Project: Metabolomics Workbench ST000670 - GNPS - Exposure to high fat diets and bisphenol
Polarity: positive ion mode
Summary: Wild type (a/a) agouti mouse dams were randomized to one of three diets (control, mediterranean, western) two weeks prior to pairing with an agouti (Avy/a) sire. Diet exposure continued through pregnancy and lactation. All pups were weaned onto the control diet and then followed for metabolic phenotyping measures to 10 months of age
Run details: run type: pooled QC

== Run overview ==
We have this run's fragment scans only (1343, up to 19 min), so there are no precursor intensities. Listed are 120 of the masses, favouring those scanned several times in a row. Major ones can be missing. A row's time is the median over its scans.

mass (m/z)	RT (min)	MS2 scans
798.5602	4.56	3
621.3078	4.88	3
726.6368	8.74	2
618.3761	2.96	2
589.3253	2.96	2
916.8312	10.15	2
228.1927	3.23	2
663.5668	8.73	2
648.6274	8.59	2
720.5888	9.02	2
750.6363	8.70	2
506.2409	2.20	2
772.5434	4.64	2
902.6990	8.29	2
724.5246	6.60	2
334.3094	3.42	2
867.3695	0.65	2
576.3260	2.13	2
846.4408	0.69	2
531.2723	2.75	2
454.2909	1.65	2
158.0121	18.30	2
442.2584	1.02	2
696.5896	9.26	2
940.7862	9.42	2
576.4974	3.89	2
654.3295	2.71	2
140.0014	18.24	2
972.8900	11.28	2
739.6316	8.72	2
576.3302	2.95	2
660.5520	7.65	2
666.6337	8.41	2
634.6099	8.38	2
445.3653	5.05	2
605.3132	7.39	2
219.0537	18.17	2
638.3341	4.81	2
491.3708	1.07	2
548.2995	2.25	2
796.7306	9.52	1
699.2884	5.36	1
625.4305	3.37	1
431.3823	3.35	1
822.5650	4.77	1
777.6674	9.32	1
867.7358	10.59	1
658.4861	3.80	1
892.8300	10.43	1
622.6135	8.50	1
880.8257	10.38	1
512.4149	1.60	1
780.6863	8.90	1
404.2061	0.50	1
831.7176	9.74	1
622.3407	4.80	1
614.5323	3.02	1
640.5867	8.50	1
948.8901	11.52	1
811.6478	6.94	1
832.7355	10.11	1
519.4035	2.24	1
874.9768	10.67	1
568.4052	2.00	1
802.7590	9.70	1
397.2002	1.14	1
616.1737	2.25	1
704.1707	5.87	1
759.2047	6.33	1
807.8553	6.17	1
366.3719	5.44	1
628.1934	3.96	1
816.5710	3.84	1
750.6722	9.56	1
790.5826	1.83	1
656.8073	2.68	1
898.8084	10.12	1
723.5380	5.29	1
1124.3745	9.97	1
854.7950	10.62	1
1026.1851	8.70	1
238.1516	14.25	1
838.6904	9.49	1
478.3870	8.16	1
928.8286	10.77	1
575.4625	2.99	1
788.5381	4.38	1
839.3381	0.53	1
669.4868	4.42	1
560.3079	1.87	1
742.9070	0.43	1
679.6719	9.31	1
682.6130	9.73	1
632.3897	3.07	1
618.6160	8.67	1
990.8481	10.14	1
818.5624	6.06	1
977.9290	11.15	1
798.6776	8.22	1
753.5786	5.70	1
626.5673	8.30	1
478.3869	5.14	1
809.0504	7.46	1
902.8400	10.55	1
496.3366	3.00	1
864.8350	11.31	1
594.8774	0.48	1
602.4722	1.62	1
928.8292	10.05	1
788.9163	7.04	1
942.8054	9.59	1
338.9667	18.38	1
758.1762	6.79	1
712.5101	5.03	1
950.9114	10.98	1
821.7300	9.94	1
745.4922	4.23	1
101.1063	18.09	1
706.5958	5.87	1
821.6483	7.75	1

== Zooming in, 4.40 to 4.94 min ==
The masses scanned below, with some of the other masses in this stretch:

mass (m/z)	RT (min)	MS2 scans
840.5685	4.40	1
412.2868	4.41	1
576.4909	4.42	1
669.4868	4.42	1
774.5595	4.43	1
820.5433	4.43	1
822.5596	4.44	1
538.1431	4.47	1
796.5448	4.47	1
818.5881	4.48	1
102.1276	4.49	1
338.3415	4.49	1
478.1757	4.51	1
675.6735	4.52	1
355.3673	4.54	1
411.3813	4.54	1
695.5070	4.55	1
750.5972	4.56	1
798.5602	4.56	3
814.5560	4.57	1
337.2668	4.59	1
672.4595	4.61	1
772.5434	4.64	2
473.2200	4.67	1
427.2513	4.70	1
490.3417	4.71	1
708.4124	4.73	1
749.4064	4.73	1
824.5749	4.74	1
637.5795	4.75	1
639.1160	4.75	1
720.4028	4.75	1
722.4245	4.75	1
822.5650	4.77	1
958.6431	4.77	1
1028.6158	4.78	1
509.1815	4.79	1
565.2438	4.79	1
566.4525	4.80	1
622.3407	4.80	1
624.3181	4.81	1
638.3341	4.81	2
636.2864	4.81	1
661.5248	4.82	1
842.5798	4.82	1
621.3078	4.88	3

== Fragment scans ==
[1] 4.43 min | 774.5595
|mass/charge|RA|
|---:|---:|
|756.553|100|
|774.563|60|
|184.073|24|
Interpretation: A weak lead: PS O-36:2, C42H80NO9P, [M+H]+.
Assigned peaks:
- 774.563 C42H81NO9P+ (precursor)
- 756.553 C42H79NO8P+ (H2O lost)
- 184.073 C5H15NO4P+

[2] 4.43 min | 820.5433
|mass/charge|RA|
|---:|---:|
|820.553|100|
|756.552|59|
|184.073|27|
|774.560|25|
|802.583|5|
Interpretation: Best ion formula, uncertain: C46H79NO9P+. A better scan would help confirm this.

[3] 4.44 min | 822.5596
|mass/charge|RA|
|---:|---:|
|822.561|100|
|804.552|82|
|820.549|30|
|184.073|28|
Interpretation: Likely the lipid PC 38:6;O (C46H80NO9P, [M+H]+).
Assigned peaks:
- 822.561 C46H81NO9P+ (precursor)
- 804.552 C46H79NO8P+ (H2O lost)
- 184.073 C5H15NO4P+

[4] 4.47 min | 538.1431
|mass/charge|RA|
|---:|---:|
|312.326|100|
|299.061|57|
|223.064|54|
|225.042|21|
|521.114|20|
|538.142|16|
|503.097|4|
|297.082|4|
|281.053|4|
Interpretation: Reads as siloxane background ion. A better scan would help confirm this.

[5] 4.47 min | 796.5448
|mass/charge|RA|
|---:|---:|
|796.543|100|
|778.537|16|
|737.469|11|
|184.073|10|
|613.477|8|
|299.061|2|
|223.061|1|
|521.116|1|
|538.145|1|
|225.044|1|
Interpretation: Elutes with scan 1, and together they fit one molecule, C42H80NO9P, as [M+H]+ there and [M+Na]+ here. Going by this scan only: Best ion formula, uncertain: C44H79NO9P+.
Assigned peaks:
- 796.543 C44H79NO9P+ (precursor)
- 778.537 C44H77NO8P+ (H2O lost)
- 223.061 C11H11O5+
- 184.073 C5H15NO4P+

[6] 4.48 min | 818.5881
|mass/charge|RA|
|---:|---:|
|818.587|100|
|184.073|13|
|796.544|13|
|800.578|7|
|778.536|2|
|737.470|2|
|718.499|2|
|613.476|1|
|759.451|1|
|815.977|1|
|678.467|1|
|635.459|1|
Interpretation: Ion C44H85NO10P+, likely [M+H]+ of C44H84NO10P; structure open. A better scan would help confirm this.
Assigned peaks:
- 818.587 C44H85NO10P+ (precursor)
- 800.578 C44H83NO9P+ (H2O lost)
- 718.499 C38H73NO9P+ (C6H12O lost)
- 678.467 C35H69NO9P+ (C9H16O lost)
- 613.476 C32H70O8P+
- 184.073 C5H15NO4P+

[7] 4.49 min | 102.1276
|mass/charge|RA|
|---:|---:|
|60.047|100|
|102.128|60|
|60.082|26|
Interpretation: Best ion formula, uncertain: C6H16N+. Possibly formed in the source.

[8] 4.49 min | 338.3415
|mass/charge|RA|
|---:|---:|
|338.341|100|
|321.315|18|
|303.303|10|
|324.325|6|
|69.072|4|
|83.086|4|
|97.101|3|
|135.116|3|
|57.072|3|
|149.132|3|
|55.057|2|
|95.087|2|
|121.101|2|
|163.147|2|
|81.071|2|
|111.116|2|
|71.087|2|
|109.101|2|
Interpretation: C22H43NO, seen as [M+H]+: FA 22:1 amide.
Assigned peaks:
- 338.341 C22H44NO+ (precursor)
- 321.315 C22H41O+ (NH3 lost)
- 303.303 C22H39+ (H2O + NH3 lost)
- 163.147 C12H19+
- 149.132 C11H17+
- 135.116 C10H15+
- 121.101 C9H13+
- 111.116 C8H15+
- 109.101 C8H13+
- 97.101 C7H13+
- 95.087 C7H11+
- 83.086 C6H11+
- 81.071 C6H9+

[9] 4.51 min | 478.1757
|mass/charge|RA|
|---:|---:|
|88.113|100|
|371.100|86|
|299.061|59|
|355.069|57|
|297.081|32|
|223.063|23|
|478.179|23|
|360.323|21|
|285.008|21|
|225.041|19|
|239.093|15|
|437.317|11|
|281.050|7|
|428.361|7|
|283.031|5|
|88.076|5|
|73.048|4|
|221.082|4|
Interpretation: Reads as siloxane background ion.

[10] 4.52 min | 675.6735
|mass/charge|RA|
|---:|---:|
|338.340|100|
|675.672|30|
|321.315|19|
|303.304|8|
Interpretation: Appears at about the same time as scan 8, and the two masses fit one molecule, C22H43NO, as [M+H]+ there and [2M+H]+ here. That would make the ion C44H87N2O2+.
Assigned peaks:
- 675.672 C44H87N2O2+ (precursor)
- 338.340 C22H44NO+
- 321.315 C22H41O+
- 303.304 C22H39+

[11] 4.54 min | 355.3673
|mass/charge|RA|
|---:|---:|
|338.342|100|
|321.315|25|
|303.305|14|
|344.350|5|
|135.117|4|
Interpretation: Elutes with scan 8, and the two masses fit one molecule, C22H43NO, as [M+H]+ there and [M+NH4]+ here. The ion is then C22H47N2O+.
Assigned peaks:
- 338.342 C22H44NO+ (NH3 lost)
- 135.117 C10H15+

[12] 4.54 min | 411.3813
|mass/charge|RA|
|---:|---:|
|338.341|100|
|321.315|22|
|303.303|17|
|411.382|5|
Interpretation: Best ion formula, uncertain: C26H51O3+. A better scan would help confirm this. Much of the strong signal is not assigned to this ion.

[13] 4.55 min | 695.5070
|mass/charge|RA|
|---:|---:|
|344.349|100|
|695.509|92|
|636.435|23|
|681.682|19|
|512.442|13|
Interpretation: Composition C37H73N2NaO6P+; not identified further. Another ion of the same compound would help confirm this.

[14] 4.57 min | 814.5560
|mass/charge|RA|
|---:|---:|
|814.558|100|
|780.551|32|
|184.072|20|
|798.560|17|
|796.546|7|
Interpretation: Best ion formula, uncertain: C44H81NO10P+.

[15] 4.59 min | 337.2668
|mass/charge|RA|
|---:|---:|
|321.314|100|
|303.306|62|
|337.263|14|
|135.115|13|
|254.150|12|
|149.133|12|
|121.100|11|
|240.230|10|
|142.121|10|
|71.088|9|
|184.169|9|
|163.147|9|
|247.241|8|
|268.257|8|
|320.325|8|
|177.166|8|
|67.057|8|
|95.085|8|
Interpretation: Fragments with one fitting formula: 149.133 C11H17+, 95.085 C7H11+. Formula: undetermined. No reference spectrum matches.

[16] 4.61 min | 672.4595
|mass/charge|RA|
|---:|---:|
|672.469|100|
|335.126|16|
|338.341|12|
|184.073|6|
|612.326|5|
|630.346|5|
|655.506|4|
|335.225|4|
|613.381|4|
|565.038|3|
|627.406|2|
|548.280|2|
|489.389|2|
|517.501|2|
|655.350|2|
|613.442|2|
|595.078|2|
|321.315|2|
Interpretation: Mass differences fit C2H7N to 627.406. Formula candidates: C34H68NNaO8P+ 0.09. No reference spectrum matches.

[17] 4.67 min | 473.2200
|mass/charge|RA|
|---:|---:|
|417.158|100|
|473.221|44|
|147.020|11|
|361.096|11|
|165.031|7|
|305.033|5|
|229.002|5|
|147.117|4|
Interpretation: Mass differences fit C4H8 to 417.158. Formula candidates: C23H39O6P2+ 0.27. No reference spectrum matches.

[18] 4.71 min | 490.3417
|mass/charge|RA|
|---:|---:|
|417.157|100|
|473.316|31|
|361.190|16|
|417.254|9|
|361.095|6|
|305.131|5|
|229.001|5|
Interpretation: Best ion formula, uncertain: C29H49NO3P+. A better scan would help confirm this. Much of the strong signal is not assigned to this ion.

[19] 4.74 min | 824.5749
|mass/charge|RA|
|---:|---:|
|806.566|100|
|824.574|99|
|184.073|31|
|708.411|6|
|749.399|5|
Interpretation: A weak lead: PC 38:5;O, C46H82NO9P, [M+H]+.
Assigned peaks:
- 824.574 C46H83NO9P+ (precursor)
- 806.566 C46H81NO8P+ (H2O lost)
- 184.073 C5H15NO4P+

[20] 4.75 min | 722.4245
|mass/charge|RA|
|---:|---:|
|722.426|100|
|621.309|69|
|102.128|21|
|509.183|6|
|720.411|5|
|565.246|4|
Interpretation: Fragments with one fitting formula: 102.128 C6H16N+. Formula candidates: C42H60NO9+ 0.13. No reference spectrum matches.

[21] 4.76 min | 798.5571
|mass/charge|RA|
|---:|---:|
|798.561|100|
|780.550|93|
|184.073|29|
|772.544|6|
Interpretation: Best ion formula, uncertain: C44H81NO9P+. A better scan would help confirm this.
Assigned peaks:
- 798.561 C44H81NO9P+ (precursor)
- 780.550 C44H79NO8P+ (H2O lost)
- 772.544 C42H79NO9P+ (C2H2 lost)
- 184.073 C5H15NO4P+

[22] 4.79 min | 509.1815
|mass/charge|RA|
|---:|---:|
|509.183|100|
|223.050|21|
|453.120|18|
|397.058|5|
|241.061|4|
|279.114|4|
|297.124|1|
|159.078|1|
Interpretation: Reads as metal adduct ion.

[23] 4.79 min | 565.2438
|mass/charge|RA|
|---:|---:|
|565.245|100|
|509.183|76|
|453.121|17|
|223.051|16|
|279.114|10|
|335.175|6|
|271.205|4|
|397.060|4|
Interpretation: Best ion formula, uncertain: C29H43O7P2+.
Assigned peaks:
- 565.245 C29H43O7P2+ (precursor)
- 509.183 C25H35O7P2+ (C4H8 lost)
- 453.121 C21H27O7P2+ (C8H16 lost)
- 397.060 C17H19O7P2+ (C12H24 lost)
- 271.205 C19H27O+

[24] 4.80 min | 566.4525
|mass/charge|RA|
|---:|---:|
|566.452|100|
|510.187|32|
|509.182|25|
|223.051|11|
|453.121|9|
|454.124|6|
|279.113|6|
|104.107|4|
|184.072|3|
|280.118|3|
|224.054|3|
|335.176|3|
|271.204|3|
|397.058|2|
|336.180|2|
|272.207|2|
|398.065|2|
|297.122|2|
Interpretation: Best ion formula, uncertain: C30H65NO6P+.

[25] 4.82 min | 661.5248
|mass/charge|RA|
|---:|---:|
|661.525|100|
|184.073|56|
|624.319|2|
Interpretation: Fragments are those of a sphingomyelin. Mass fits SM 31:1;O2, C36H73N2O6P, as [M+H]+.
Assigned peaks:
- 661.525 C36H74N2O6P+ (precursor)
- 184.073 C5H15NO4P+

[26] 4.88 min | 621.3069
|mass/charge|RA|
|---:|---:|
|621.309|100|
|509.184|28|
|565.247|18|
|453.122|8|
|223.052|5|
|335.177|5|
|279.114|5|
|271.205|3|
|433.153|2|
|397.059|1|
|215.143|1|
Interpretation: Ion C33H51O7P2+, likely [M+H]+ of C33H50O7P2; structure open.
Assigned peaks:
- 621.309 C33H51O7P2+ (precursor)
- 565.247 C29H43O7P2+ (C4H8 lost)
- 509.184 C25H35O7P2+ (C8H16 lost)
- 453.122 C21H27O7P2+ (C12H24 lost)
- 433.153 C19H31O7P2+ (C14H20 lost)
- 397.059 C17H19O7P2+
- 279.114 C15H20O3P+
- 271.205 C19H27O+
- 223.052 C11H12O3P+
- 215.143 C15H19O+

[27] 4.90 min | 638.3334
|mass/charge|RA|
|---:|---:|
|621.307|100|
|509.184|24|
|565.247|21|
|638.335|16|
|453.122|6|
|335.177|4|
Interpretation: Appears at about the same time as scan 26, and together they fit one molecule, C33H50O7P2, as [M+H]+ there and [M+NH4]+ here. That would make the ion C33H54NO7P2+.
Assigned peaks:
- 638.335 C33H54NO7P2+ (precursor)
- 621.307 C33H51O7P2+ (NH3 lost)
- 565.247 C29H43O7P2+ (C4H11N lost)
- 509.184 C25H35O7P2+ (C8H19N lost)
- 453.122 C21H27O7P2+ (C12H27N lost)
- 335.177 C19H28O3P+
Structure candidates for C33H50O7P2 [M+NH4]+, most likely first:
- 0.39 CC(C)(C)c1ccc(OP2OCC3(CO2)COP(=O)(Oc2ccc(C(C)(C)C)cc2C(C)(C)C)OC3)c(C(C)(C)C)c1
- 0.61 something else

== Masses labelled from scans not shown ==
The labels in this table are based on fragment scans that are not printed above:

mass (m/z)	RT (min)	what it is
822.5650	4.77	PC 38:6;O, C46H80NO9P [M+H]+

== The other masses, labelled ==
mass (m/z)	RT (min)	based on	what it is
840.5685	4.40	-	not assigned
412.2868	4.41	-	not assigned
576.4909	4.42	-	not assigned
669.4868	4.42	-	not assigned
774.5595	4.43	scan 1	tentatively PS O-36:2, C42H80NO9P [M+H]+
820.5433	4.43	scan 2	tentatively C46H79NO9P+
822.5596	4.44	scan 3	likely PC 38:6;O, C46H80NO9P [M+H]+
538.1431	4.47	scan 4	probably a siloxane background ion
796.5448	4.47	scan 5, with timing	tentatively C44H79NO9P+, though it may just be [M+Na]+ of the molecule that gives 774.5595 (tentatively PS O-36:2)
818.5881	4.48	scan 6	probably C44H84NO10P [M+H]+
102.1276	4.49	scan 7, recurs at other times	tentatively C6H16N+ (perhaps background, or a peak's tail)
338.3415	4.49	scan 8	putatively FA 22:1 amide, C22H43NO [M+H]+, usually a lab contaminant
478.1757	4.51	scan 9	probably a siloxane background ion
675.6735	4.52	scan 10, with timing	probably [2M+H]+ of the molecule that gives 338.3415 (putatively FA 22:1 amide), usually a lab contaminant
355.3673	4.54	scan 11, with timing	probably [M+NH4]+ of the molecule that gives 338.3415 (putatively FA 22:1 amide), usually a lab contaminant
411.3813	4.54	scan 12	tentatively C26H51O3+ (the spectrum may be mixed)
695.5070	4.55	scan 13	probably C37H73N2NaO6P+
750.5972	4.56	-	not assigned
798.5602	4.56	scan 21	tentatively C44H81NO9P+
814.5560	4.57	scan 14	tentatively C44H81NO10P+
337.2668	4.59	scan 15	not assigned
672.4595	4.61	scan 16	not assigned
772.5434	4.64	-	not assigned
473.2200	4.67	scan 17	not assigned
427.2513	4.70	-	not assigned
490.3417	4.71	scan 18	tentatively C29H49NO3P+ (the spectrum may be mixed)
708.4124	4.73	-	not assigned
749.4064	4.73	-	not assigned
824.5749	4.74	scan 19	tentatively PC 38:5;O, C46H82NO9P [M+H]+
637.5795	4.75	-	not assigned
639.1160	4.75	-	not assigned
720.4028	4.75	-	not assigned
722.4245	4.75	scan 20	not assigned
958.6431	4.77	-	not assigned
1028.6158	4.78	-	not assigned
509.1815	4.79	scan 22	probably a metal adduct ion
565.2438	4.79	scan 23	tentatively C29H43O7P2+
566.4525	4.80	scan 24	tentatively C30H65NO6P+
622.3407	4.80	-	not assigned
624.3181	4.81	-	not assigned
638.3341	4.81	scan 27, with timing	probably [M+NH4]+ of the molecule that gives 621.3078 (C33H50O7P2)
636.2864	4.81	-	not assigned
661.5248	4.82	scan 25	SM 31:1;O2, C36H73N2O6P [M+H]+
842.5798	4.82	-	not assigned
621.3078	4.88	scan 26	probably C33H50O7P2 [M+H]+

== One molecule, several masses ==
- At 4.49 min, 3 masses probably come from one molecule, putatively FA 22:1 amide (C22H43NO), usually a lab contaminant: 338.3415 [M+H]+, 355.3673 [M+NH4]+ and 675.6735 [2M+H]+.
- At 4.88 min, 2 masses probably come from one molecule, C33H50O7P2: 621.3078 [M+H]+ and 638.3341 [M+NH4]+.